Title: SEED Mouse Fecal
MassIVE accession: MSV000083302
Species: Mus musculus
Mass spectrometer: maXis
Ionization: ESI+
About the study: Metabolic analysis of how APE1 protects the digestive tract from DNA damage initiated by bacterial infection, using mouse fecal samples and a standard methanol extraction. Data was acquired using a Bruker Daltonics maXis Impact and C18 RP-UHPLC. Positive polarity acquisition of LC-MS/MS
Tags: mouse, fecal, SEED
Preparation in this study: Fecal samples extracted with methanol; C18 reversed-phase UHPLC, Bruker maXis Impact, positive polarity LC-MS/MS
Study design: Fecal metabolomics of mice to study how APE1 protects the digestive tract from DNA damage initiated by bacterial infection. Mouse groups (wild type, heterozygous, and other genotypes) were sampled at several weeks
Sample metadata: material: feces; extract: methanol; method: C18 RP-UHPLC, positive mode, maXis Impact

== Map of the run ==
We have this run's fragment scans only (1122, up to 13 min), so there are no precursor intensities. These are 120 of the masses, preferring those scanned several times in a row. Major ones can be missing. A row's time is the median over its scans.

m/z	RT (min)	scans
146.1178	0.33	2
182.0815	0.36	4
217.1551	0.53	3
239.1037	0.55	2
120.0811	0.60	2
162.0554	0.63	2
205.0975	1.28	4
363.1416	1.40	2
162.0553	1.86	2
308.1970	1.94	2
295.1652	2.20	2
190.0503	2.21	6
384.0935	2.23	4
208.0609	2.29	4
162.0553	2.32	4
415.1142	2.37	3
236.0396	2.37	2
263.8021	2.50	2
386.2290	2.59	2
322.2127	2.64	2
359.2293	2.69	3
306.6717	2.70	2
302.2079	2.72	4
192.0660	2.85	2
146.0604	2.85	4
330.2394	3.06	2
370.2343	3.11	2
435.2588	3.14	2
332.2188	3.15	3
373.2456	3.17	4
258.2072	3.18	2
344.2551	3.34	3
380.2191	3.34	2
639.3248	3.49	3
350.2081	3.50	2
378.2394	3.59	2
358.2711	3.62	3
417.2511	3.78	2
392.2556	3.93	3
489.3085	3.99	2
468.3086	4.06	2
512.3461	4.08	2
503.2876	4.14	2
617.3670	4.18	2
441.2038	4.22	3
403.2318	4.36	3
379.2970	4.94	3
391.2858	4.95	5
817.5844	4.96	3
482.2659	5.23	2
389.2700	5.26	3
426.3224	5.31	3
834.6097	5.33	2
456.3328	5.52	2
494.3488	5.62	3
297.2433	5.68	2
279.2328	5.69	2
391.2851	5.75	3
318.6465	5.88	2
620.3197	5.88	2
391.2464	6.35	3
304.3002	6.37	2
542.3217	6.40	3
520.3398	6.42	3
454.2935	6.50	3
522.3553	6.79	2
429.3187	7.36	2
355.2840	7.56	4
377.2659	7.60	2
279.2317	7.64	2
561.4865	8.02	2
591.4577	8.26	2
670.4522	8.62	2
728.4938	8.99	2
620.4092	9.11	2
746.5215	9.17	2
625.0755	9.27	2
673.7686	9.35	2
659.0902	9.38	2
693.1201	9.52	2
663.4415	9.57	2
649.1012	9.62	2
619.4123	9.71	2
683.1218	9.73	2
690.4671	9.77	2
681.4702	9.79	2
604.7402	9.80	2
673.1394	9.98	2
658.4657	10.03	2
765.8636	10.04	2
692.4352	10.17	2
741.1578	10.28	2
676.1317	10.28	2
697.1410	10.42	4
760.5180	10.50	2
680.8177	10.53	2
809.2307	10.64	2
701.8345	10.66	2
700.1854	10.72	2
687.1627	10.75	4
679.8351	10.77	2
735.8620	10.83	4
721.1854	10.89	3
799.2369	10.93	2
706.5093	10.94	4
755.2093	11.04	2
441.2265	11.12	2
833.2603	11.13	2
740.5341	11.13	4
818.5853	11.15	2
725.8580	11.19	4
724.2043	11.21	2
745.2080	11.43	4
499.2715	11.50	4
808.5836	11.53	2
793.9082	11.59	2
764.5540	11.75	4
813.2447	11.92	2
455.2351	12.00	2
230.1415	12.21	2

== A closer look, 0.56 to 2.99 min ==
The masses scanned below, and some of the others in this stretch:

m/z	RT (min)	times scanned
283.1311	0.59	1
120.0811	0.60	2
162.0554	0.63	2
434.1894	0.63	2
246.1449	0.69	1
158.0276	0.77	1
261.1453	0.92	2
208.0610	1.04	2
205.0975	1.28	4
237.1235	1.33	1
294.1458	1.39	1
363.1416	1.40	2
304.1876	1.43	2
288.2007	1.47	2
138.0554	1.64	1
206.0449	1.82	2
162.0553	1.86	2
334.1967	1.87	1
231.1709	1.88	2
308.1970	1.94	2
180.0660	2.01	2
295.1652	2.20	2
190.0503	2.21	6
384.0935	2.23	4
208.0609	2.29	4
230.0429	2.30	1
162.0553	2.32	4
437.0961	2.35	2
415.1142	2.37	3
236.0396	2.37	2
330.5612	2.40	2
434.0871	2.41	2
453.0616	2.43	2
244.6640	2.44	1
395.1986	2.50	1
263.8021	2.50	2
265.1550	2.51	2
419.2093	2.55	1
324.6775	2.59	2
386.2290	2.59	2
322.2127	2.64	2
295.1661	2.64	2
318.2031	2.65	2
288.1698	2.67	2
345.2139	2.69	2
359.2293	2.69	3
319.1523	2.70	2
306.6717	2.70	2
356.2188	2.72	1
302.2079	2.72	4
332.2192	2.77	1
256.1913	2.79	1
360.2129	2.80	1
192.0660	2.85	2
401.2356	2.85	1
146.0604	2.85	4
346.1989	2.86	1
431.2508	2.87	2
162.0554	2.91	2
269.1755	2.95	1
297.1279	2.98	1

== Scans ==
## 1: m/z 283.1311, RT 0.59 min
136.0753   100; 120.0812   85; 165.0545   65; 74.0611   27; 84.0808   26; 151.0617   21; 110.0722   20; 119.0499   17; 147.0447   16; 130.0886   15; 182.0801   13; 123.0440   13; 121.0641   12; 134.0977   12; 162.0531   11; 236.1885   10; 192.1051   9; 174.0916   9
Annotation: C13H19N2O5+; most likely C13H18N2O5 as [M+H]+. No structure assigned.
Peaks: 74.0611 C3H8NO+ | 84.0808 C5H10N+ | 119.0499 C8H7O+ | 120.0812 C8H10N+ | 121.0641 C8H9O+ | 123.0440 C7H7O2+ | 134.0977 C9H12N+ | 136.0753 C8H10NO+ | 147.0447 C9H7O2+ | 165.0545 C9H9O3+ | 174.0916 C11H12NO+
Ranked candidates for C13H18N2O5 [M+H]+: Thr-Tyr, CC(O)C(N)C(=O)NC(Cc1ccc(O)cc1)C(=O)O (0.47) | CC(OC(=O)C(N)Cc1ccc(O)cc1)C(N)C(=O)O (0.03) | other (0.50)

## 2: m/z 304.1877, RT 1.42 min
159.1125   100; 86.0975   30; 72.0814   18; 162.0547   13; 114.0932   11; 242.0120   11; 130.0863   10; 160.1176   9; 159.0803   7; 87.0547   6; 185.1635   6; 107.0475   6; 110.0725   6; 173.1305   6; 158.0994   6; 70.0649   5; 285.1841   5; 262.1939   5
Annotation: C13H26N3O5+; most likely C13H25N3O5 as [M+H]+. No structure assigned.
Peaks: 70.0649 C4H8N+ | 72.0814 C4H10N+ | 86.0975 C5H12N+ | 87.0547 C3H7N2O+ | 110.0725 C5H8N3+ | 130.0863 C6H12NO2+ | 159.0803 C11H11O+ | 159.1125 C7H15N2O2+ | 162.0547 C9H8NO2+
Ranked candidates for C13H25N3O5 [M+H]+: Ser-Val-Val, CC(C)C(NC(=O)C(NC(=O)C(N)CO)C(C)C)C(=O)O (0.49) | Val-Ser-Val, CC(C)C(N)C(=O)NC(CO)C(=O)NC(C(=O)O)C(C)C (0.05) | other (0.46)

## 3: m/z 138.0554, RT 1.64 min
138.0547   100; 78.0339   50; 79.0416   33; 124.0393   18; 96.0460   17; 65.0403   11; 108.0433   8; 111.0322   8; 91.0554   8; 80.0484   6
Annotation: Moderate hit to Methyl nicotinate, COC(=O)c1cccnc1; C7H7NO2 as [M+H]+. The formula is firmer than the structure.
Peaks: 78.0339 C5H4N+ (loss of C2H4O2) | 79.0416 C5H5N+• | 111.0322 C5H5NO2+• | 124.0393 C6H6NO2+ (loss of CH2) | 138.0547 C7H8NO2+ (precursor)

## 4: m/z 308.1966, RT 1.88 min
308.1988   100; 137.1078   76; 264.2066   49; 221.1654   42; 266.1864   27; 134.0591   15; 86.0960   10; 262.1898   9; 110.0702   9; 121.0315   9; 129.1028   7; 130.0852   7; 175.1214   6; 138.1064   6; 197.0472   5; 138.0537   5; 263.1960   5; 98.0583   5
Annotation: C16H26N3O3+; most likely C16H25N3O3 as [M+H]+. No structure assigned. Class: Carboxylic acids and derivatives. A better scan would help confirm this.
Peaks: 86.0960 C5H12N+ | 129.1028 C6H13N2O+ | 137.1078 C8H13N2+ | 221.1654 C13H21N2O+ (loss of C3H5NO2) | 264.2066 C15H26N3O+ (loss of CO2) | 266.1864 C14H24N3O2+ (loss of C2H2O) | 308.1988 C16H26N3O3+ (precursor)

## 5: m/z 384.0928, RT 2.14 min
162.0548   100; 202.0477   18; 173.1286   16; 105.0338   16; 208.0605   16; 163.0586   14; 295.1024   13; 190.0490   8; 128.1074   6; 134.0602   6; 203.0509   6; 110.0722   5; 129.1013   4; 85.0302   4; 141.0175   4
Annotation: C16H18NO10+; most likely C16H17NO10 as [M+H]+. No structure assigned.
Peaks: 105.0338 C7H5O+ | 134.0602 C8H8NO+ | 162.0548 C9H8NO2+ | 202.0477 C8H10O6+• | 208.0605 C10H10NO4+

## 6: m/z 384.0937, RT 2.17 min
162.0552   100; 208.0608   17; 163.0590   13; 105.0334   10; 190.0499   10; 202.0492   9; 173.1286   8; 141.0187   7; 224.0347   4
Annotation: C16H18NO10+; most likely C16H17NO10 as [M+H]+. No structure assigned.
Peaks: 105.0334 C7H5O+ | 141.0187 C6H5O4+ | 162.0552 C9H8NO2+ | 190.0499 C10H8NO3+ | 208.0608 C10H10NO4+

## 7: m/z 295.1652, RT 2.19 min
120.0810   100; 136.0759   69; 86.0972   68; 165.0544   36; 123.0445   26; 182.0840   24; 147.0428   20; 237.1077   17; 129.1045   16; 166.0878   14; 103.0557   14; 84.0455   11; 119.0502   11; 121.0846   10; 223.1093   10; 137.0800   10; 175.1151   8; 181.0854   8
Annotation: [M+H]+ of C15H22N2O4; a weak lead is H-Leu-Tyr-OH, CC(C)CC(N)C(=O)NC(Cc1ccc(O)cc1)C(=O)O or something close to it. Class: Carboxylic acids and derivatives.
Peaks: 84.0455 C4H6NO+ | 86.0972 C5H12N+ | 119.0502 C8H7O+ | 120.0810 C8H10N+ | 123.0445 C7H7O2+ | 136.0759 C8H10NO+ | 165.0544 C9H9O3+ | 182.0840 C12H10N2+• | 223.1093 C11H15N2O3+ (loss of C4H8O)

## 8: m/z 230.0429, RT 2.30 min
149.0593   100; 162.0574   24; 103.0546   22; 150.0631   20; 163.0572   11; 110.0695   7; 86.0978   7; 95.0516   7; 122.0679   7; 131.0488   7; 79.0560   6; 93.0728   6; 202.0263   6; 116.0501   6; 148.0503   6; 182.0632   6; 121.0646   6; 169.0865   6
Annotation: C10H9NNaO4+; most likely C10H9NO4 as [M+Na]+. No structure assigned. Class: Indoles and derivatives. Another ion of the same compound would help confirm this.
Peaks: 103.0546 C8H7+ | 116.0501 C8H6N+ | 121.0646 C8H9O+ | 131.0488 C9H7O+ (loss of CH2NNaO3) | 149.0593 C9H9O2+ (loss of CNNaO2)

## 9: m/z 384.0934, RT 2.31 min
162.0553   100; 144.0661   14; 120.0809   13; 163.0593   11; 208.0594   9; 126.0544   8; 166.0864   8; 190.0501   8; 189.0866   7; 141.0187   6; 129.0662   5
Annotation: C16H18NO10+; most likely C16H17NO10 as [M+H]+. No structure assigned. Class: Organooxygen compounds.
Peaks: 120.0809 C8H10N+ | 126.0544 C6H8NO2+ | 141.0187 C6H5O4+ | 144.0661 C6H10NO3+ | 162.0553 C9H8NO2+ | 166.0864 C9H12NO2+ | 190.0501 C10H8NO3+

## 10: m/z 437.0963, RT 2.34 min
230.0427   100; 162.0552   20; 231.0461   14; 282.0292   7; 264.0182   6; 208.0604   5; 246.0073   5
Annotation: Elutes with scan 8, and the two masses fit one molecule, C10H9NO4, as [M+Na]+ there and [2M+Na]+ here. That would make the ion C20H18N2NaO8+.
Peaks: 162.0552 C9H8NO2+ | 208.0604 C10H10NO4+ | 230.0427 C10H9NNaO4+

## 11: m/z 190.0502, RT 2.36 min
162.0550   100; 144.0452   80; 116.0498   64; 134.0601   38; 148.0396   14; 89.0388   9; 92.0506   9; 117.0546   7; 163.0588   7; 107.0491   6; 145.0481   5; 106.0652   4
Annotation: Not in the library, but it fragments like Methyl indole-3-carboxylate (COC(=O)c1c[nH]c2ccccc12) offset by +13.9793 = +O -H2. That gives C10H7NO3 ([M+H]+). Reads as CH2 oxidized to a carbonyl. The link is tentative.
Peaks: 89.0388 C7H5+ | 92.0506 C6H6N+ (loss of C4H2O3) | 116.0498 C8H6N+ (loss of C2H2O3) | 134.0601 C8H8NO+ (loss of C2O2) | 144.0452 C9H6NO+ (loss of CH2O2) | 148.0396 C8H6NO2+ (loss of C2H2O) | 162.0550 C9H8NO2+ (loss of CO)

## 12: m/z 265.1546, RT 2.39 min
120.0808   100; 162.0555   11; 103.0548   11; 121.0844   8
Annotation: Likely Phenylalanylvaline, CC(C)C(NC(=O)C(N)Cc1ccccc1)C(=O)O or a close isomer (C14H20N2O3, [M+H]+). Class: Carboxylic acids and derivatives.
Peaks: 103.0548 C8H7+ | 120.0808 C8H10N+ | 162.0555 C9H8NO2+

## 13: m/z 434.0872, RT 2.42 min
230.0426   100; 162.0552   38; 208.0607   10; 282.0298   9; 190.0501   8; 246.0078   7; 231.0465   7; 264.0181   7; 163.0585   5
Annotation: Tentative formulas, best first: C15H20N3O10S+ 0.73. The first would be C15H19N3O10S as [M+H]+. Under C15H20N3O10S+: peaks explained: 282.0298 C8H12NO8S+, 264.0181 C8H10NO7S+, 246.0078 C8H8NO6S+, 208.0607 C10H10NO4+, 190.0501 C10H8NO3+, 162.0552 C9H8NO2+. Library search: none.

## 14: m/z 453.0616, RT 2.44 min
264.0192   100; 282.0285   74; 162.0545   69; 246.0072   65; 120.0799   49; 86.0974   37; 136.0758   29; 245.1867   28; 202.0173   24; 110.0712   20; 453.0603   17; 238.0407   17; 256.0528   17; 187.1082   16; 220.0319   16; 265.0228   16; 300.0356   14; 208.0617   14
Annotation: Low-mass fragments fit 110.0712 C5H8N3+, 86.0974 C5H12N+. Often a marker: 110.0712 (histidine immonium), 86.0974 (leucine or isoleucine immonium); isomers are possible. No formula scored well. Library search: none.

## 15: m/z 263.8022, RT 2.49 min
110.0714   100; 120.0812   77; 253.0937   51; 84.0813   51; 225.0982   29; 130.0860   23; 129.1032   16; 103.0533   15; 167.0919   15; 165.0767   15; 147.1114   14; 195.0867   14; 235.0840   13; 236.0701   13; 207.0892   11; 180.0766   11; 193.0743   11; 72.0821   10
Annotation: No formula scored well. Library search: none.

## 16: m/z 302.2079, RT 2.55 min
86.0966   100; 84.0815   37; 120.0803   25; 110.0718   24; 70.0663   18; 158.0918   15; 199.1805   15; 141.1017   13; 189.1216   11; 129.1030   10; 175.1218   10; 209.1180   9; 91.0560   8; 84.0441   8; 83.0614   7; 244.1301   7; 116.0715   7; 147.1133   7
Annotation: Ion formula probably C14H28N3O4+.
Peaks: 70.0663 C4H8N+ | 83.0614 C4H7N2+ | 84.0441 C4H6NO+ | 84.0815 C5H10N+ | 86.0966 C5H12N+ | 110.0718 C5H8N3+ | 116.0715 C5H10NO2+ | 120.0803 C8H10N+ | 129.1030 C6H13N2O+ | 141.1017 C7H13N2O+ | 147.1133 C6H15N2O2+ | 199.1805 C11H23N2O+ | 209.1180 C12H17O3+ | 244.1301 C10H18N3O4+ (loss of C4H10)
Ranked candidates for C14H27N3O4 [M+H]+: Ile-Gly-Ile, CCC(C)C(N)C(=O)NCC(=O)NC(C(=O)O)C(C)CC (0.15) | Ile-Ala-Val, CCC(C)C(N)C(=O)NC(C)C(=O)NC(C(=O)O)C(C)C (0.05) | Leu-Gly-Ile, CCC(C)C(NC(=O)CNC(=O)C(N)CC(C)C)C(=O)O (0.04) | Leu-Ala-Val, CC(C)CC(N)C(=O)NC(C)C(=O)NC(C(=O)O)C(C)C (0.03) | other (0.73)

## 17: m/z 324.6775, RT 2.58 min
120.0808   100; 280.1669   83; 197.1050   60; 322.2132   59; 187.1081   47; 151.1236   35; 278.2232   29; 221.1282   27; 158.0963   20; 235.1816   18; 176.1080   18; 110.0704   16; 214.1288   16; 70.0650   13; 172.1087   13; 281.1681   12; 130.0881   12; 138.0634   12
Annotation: Low-mass fragments fit 120.0808 C8H10N+, 70.0650 C4H8N+. Often a marker: 120.0808 (phenylalanine immonium); isomers are possible. No formula scored well. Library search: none.

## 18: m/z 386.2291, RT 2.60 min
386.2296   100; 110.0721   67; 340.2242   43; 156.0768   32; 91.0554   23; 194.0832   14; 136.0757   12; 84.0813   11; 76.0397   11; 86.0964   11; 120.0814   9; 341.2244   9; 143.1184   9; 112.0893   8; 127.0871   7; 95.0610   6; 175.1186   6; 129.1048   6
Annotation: Ion formula probably C18H32N3O6+.
Peaks: 76.0397 C2H6NO2+ | 84.0813 C5H10N+ | 86.0964 C5H12N+ | 91.0554 C7H7+ | 95.0610 C5H7N2+ | 110.0721 C5H8N3+ | 120.0814 C8H10N+ | 127.0871 C6H11N2O+ | 136.0757 C8H10NO+ | 143.1184 C7H15N2O+ | 156.0768 C6H10N3O2+ | 340.2242 C17H30N3O4+ (loss of CH2O2) | 386.2296 C18H32N3O6+ (precursor)

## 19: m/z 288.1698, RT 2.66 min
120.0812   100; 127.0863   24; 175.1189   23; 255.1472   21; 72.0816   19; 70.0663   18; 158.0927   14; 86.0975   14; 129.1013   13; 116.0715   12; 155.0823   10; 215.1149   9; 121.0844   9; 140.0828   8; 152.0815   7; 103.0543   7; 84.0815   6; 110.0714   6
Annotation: Low-mass fragments fit 158.0927 C6H12N3O2+, 152.0815 C7H10N3O+, 120.0812 C8H10N+, 116.0715 C5H10NO2+, 110.0714 C5H8N3+, 103.0543 C8H7+, 86.0975 C5H12N+, 84.0815 C5H10N+, 72.0816 C4H10N+. Often a marker: 120.0812 (phenylalanine immonium); isomers are possible. No formula scored well. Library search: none.

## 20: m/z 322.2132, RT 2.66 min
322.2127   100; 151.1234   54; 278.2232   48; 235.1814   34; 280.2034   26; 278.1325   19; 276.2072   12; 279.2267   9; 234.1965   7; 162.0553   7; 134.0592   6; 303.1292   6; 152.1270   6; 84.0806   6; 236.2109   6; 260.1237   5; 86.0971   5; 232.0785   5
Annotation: Composition C17H28N3O3+; not identified further. A better scan would help confirm this.
Peaks: 84.0806 C5H10N+ | 86.0971 C5H12N+ | 151.1234 C9H15N2+ | 162.0553 C9H8NO2+ | 234.1965 C14H24N3+ (loss of C3H4O3) | 235.1814 C14H23N2O+ (loss of C3H5NO2) | 276.2072 C16H26N3O+ (loss of CH2O2) | 278.2232 C16H28N3O+ (loss of CO2) | 280.2034 C15H26N3O2+ (loss of C2H2O) | 322.2127 C17H28N3O3+ (precursor)

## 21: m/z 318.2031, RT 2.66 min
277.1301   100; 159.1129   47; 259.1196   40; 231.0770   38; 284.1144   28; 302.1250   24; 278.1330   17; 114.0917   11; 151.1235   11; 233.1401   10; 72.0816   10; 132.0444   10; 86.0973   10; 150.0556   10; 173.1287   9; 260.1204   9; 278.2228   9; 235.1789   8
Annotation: Composition C14H28N3O5+; not identified further. A better scan would help confirm this. Some main peaks are unassigned, so the spectrum may be mixed.

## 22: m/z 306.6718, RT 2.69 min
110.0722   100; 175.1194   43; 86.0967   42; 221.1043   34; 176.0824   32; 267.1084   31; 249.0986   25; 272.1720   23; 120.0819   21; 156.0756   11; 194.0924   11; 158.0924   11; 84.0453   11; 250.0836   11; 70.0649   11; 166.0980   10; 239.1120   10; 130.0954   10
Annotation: Low-mass fragments fit 86.0967 C5H12N+, 84.0453 C4H6NO+, 70.0649 C4H8N+. Often a marker: 86.0967 (leucine or isoleucine immonium); isomers are possible. No formula scored well. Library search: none.

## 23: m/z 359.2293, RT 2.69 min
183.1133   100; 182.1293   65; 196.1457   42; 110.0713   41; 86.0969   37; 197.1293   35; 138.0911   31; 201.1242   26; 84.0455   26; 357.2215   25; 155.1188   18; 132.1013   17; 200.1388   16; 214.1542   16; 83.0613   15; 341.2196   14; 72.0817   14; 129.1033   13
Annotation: [M+H]+ of C16H30N4O5; a weak lead is Gln-Val-Leu, CC(C)CC(NC(=O)C(NC(=O)C(N)CCC(N)=O)C(C)C)C(=O)O or something close to it.
Peaks: 72.0817 C4H10N+ | 83.0613 C4H7N2+ | 84.0455 C4H6NO+ | 86.0969 C5H12N+ | 110.0713 C5H8N3+ | 129.1033 C6H13N2O+ | 138.0911 C8H12NO+ | 155.1188 C8H15N2O+ | 182.1293 C9H16N3O+ | 183.1133 C9H15N2O2+ | 196.1457 C10H18N3O+ | 197.1293 C10H17N2O2+ | 201.1242 C9H17N2O3+ | 341.2196 C16H29N4O4+ (loss of H2O)
Ranked candidates for C16H30N4O5 [M+H]+: Gln-Val-Leu, CC(C)CC(NC(=O)C(NC(=O)C(N)CCC(N)=O)C(C)C)C(=O)O (0.28) | Gln-Val-Ile, CCC(C)C(NC(=O)C(NC(=O)C(N)CCC(N)=O)C(C)C)C(=O)O (0.08) | other (0.64)

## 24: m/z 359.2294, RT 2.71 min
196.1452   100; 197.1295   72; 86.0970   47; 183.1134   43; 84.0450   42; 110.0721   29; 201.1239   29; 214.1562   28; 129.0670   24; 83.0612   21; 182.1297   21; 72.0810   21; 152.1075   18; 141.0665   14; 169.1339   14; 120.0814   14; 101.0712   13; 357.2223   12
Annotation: [M+H]+ of C16H30N4O5; a weak lead is Gln-Leu-Val, CC(C)CC(NC(=O)C(N)CCC(N)=O)C(=O)NC(C(=O)O)C(C)C or something close to it.
Peaks: 72.0810 C4H10N+ | 83.0612 C4H7N2+ | 84.0450 C4H6NO+ | 86.0970 C5H12N+ | 101.0712 C4H9N2O+ | 110.0721 C5H8N3+ | 120.0814 C8H10N+ | 129.0670 C5H9N2O2+ | 141.0665 C6H9N2O2+ | 152.1075 C9H14NO+ | 169.1339 C9H17N2O+ | 182.1297 C9H16N3O+ | 183.1134 C9H15N2O2+ | 196.1452 C10H18N3O+ | 197.1295 C10H17N2O2+ | 201.1239 C9H17N2O3+ | 214.1562 C10H20N3O2+
Ranked candidates for C16H30N4O5 [M+H]+: Gln-Leu-Val, CC(C)CC(NC(=O)C(N)CCC(N)=O)C(=O)NC(C(=O)O)C(C)C (0.15) | Gln-Ile-Val, CCC(C)C(NC(=O)C(N)CCC(N)=O)C(=O)NC(C(=O)O)C(C)C (0.04) | other (0.81)

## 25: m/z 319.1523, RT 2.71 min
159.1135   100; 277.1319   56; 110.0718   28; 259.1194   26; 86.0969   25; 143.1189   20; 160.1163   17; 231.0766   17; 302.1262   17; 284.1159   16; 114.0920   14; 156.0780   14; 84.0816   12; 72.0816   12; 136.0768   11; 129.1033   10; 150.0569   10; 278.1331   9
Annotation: Ion formula probably C14H19N6O3+. A better scan would help confirm this.
Peaks: 72.0816 C4H10N+ | 84.0816 C5H10N+ | 86.0969 C5H12N+ | 110.0718 C5H8N3+ | 114.0920 C6H12NO+ | 129.1033 C6H13N2O+ | 136.0768 C8H10NO+ | 143.1189 C7H15N2O+ | 156.0780 C6H10N3O2+ | 159.1135 C7H15N2O2+ | 231.0766 C12H11N2O3+ (loss of C2H8N4) | 259.1194 C13H15N4O2+ (loss of CH4N2O) | 284.1159 C14H14N5O2+ (loss of H2O + NH3) | 302.1262 C14H16N5O3+ (loss of NH3)

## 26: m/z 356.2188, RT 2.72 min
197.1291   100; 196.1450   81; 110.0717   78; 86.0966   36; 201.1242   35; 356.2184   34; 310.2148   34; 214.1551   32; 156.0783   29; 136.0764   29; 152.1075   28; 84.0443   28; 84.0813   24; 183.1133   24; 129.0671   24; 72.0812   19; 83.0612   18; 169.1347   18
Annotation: C17H30N3O5+; most likely C17H29N3O5 as [M+H]+. No structure assigned.
Peaks: 72.0812 C4H10N+ | 83.0612 C4H7N2+ | 84.0443 C4H6NO+ | 84.0813 C5H10N+ | 86.0966 C5H12N+ | 110.0717 C5H8N3+ | 129.0671 C5H9N2O2+ | 136.0764 C8H10NO+ | 152.1075 C9H14NO+ | 169.1347 C9H17N2O+ | 183.1133 C9H15N2O2+ | 196.1450 C10H18N3O+ | 197.1291 C10H17N2O2+ | 201.1242 C9H17N2O3+ | 214.1551 C10H20N3O2+ | 310.2148 C16H28N3O3+ (loss of CH2O2) | 356.2184 C17H30N3O5+ (precursor)

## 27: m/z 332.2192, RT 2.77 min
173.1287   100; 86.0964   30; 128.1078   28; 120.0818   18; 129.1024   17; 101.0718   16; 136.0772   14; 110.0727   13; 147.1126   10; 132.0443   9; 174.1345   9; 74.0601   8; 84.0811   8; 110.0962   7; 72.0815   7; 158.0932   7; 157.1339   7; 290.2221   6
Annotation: C15H30N3O5+; most likely C15H29N3O5 as [M+H]+. No structure assigned.
Peaks: 72.0815 C4H10N+ | 74.0601 C3H8NO+ | 84.0811 C5H10N+ | 86.0964 C5H12N+ | 101.0718 C4H9N2O+ | 110.0962 C7H12N+ | 120.0818 C8H10N+ | 128.1078 C7H14NO+ | 129.1024 C6H13N2O+ | 132.0443 C8H6NO+ | 147.1126 C6H15N2O2+ | 157.1339 C8H17N2O+ | 158.0932 C6H12N3O2+ | 173.1287 C8H17N2O2+
Ranked candidates for C15H29N3O5 [M+H]+: Thr-Val-Ile, CCC(C)C(NC(=O)C(NC(=O)C(N)C(C)O)C(C)C)C(=O)O (0.19) | Thr-Val-Leu, CC(C)CC(NC(=O)C(NC(=O)C(N)C(C)O)C(C)C)C(=O)O (0.17) | other (0.64)

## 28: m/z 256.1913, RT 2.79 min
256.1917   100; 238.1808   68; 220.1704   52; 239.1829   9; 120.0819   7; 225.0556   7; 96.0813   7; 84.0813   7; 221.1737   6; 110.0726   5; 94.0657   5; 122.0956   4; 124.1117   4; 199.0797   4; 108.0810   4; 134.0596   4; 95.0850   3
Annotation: C14H26NO3+; most likely C14H25NO3 as [M+H]+. No structure assigned.
Peaks: 84.0813 C5H10N+ | 94.0657 C6H8N+ | 95.0850 C7H11+ | 96.0813 C6H10N+ | 108.0810 C7H10N+ | 120.0819 C8H10N+ | 124.1117 C8H14N+ | 134.0596 C8H8NO+ | 220.1704 C14H22NO+ (loss of 2 H2O) | 238.1808 C14H24NO2+ (loss of H2O) | 256.1917 C14H26NO3+ (precursor)

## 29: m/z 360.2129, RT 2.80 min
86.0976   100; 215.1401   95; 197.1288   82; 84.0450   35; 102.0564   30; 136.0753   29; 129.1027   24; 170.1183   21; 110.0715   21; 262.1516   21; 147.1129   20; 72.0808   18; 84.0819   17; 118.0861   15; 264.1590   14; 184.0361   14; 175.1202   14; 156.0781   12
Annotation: C16H30N3O6+; most likely C16H29N3O6 as [M+H]+. No structure assigned.
Peaks: 72.0808 C4H10N+ | 84.0450 C4H6NO+ | 84.0819 C5H10N+ | 86.0976 C5H12N+ | 110.0715 C5H8N3+ | 118.0861 C5H12NO2+ | 129.1027 C6H13N2O+ | 136.0753 C8H10NO+ | 147.1129 C6H15N2O2+ | 170.1183 C9H16NO2+ | 184.0361 C6H6N3O4+ | 197.1288 C10H17N2O2+ | 215.1401 C10H19N2O3+ | 264.1590 C15H22NO3+
Ranked candidates for C16H29N3O6 [M+H]+: Glu-Ile-Val, CCC(C)C(NC(=O)C(N)CCC(=O)O)C(=O)NC(C(=O)O)C(C)C (0.11) | Glu-Leu-Val, CC(C)CC(NC(=O)C(N)CCC(=O)O)C(=O)NC(C(=O)O)C(C)C (0.08) | other (0.81)

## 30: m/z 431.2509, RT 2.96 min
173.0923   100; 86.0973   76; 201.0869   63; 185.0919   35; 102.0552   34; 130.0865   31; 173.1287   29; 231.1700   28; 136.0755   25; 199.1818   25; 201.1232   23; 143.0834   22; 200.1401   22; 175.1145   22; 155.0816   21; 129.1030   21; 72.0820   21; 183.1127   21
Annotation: C19H35N4O7+; most likely C19H34N4O7 as [M+H]+. No structure assigned. A better scan would help confirm this.
Peaks: 86.0973 C5H12N+ | 102.0552 C4H8NO2+ | 129.1030 C6H13N2O+ | 130.0865 C6H12NO2+ | 136.0755 C8H10NO+ | 155.0816 C7H11N2O2+ | 173.0923 C7H13N2O3+ | 173.1287 C8H17N2O2+ | 183.1127 C9H15N2O2+ | 185.0919 C8H13N2O3+ | 199.1818 C11H23N2O+ | 200.1401 C9H18N3O2+ | 201.0869 C8H13N2O4+ | 201.1232 C9H17N2O3+ | 231.1700 C11H23N2O3+

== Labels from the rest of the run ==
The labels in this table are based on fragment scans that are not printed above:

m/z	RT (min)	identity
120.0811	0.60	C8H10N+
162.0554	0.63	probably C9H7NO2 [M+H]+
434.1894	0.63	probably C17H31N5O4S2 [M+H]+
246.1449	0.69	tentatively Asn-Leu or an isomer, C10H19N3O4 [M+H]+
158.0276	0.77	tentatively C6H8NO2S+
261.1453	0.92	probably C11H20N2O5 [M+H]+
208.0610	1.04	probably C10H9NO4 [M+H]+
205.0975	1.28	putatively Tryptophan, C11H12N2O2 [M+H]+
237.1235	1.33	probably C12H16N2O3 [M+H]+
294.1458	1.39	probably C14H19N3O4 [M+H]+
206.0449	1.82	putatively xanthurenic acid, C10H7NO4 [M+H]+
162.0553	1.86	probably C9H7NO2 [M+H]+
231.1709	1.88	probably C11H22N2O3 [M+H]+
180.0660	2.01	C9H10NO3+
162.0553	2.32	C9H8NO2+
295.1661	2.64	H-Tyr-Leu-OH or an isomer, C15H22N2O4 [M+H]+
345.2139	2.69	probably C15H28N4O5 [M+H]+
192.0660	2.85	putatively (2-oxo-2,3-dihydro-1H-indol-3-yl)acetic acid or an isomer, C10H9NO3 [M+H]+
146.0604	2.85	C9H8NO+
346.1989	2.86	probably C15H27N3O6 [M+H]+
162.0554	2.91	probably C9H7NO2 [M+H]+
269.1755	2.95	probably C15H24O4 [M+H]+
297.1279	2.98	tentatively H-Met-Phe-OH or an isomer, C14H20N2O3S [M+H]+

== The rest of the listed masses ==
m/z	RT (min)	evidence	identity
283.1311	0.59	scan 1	probably C13H18N2O5 [M+H]+
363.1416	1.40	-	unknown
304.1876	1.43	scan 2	probably C13H25N3O5 [M+H]+
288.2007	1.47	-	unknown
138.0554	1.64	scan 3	tentatively Methyl nicotinate or an isomer, C7H7NO2 [M+H]+
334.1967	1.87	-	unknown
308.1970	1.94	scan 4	probably C16H25N3O3 [M+H]+
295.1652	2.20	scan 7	tentatively H-Leu-Tyr-OH or an isomer, C15H22N2O4 [M+H]+
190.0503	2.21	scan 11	probably C10H7NO3 [M+H]+
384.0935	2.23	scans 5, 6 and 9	probably C16H17NO10 [M+H]+
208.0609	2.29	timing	probably [M+H]+ of the molecule that gives 230.0429 (C10H9NO4)
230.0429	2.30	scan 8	probably C10H9NO4 [M+Na]+
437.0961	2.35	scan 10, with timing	probably [2M+Na]+ of the molecule that gives 230.0429 (C10H9NO4)
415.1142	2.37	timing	probably [2M+H]+ of the molecule that gives 230.0429 (C10H9NO4)
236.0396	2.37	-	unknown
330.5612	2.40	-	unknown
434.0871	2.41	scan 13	unknown
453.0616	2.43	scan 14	unknown
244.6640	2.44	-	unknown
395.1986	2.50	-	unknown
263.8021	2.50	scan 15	unknown
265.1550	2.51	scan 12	likely Phenylalanylvaline or an isomer, C14H20N2O3 [M+H]+
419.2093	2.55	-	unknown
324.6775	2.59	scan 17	unknown
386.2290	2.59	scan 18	tentatively C18H32N3O6+
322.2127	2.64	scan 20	probably C17H28N3O3+
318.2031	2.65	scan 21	probably C14H28N3O5+ (the spectrum may be mixed)
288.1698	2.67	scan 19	unknown
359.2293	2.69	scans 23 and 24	tentatively Gln-Val-Leu or an isomer, C16H30N4O5 [M+H]+
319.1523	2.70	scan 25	tentatively C14H19N6O3+
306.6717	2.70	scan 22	unknown
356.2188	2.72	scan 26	probably C17H29N3O5 [M+H]+
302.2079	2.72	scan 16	tentatively C14H28N3O4+
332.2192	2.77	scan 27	probably C15H29N3O5 [M+H]+
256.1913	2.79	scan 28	probably C14H25NO3 [M+H]+
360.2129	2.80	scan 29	probably C16H29N3O6 [M+H]+
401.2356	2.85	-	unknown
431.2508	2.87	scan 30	probably C19H34N4O7 [M+H]+

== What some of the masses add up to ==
- At 2.30 min, 4 masses probably come from one molecule, C10H9NO4: 230.0429 [M+Na]+, 208.0609 [M+H]+, 415.1142 [2M+H]+ and 437.0961 [2M+Na]+.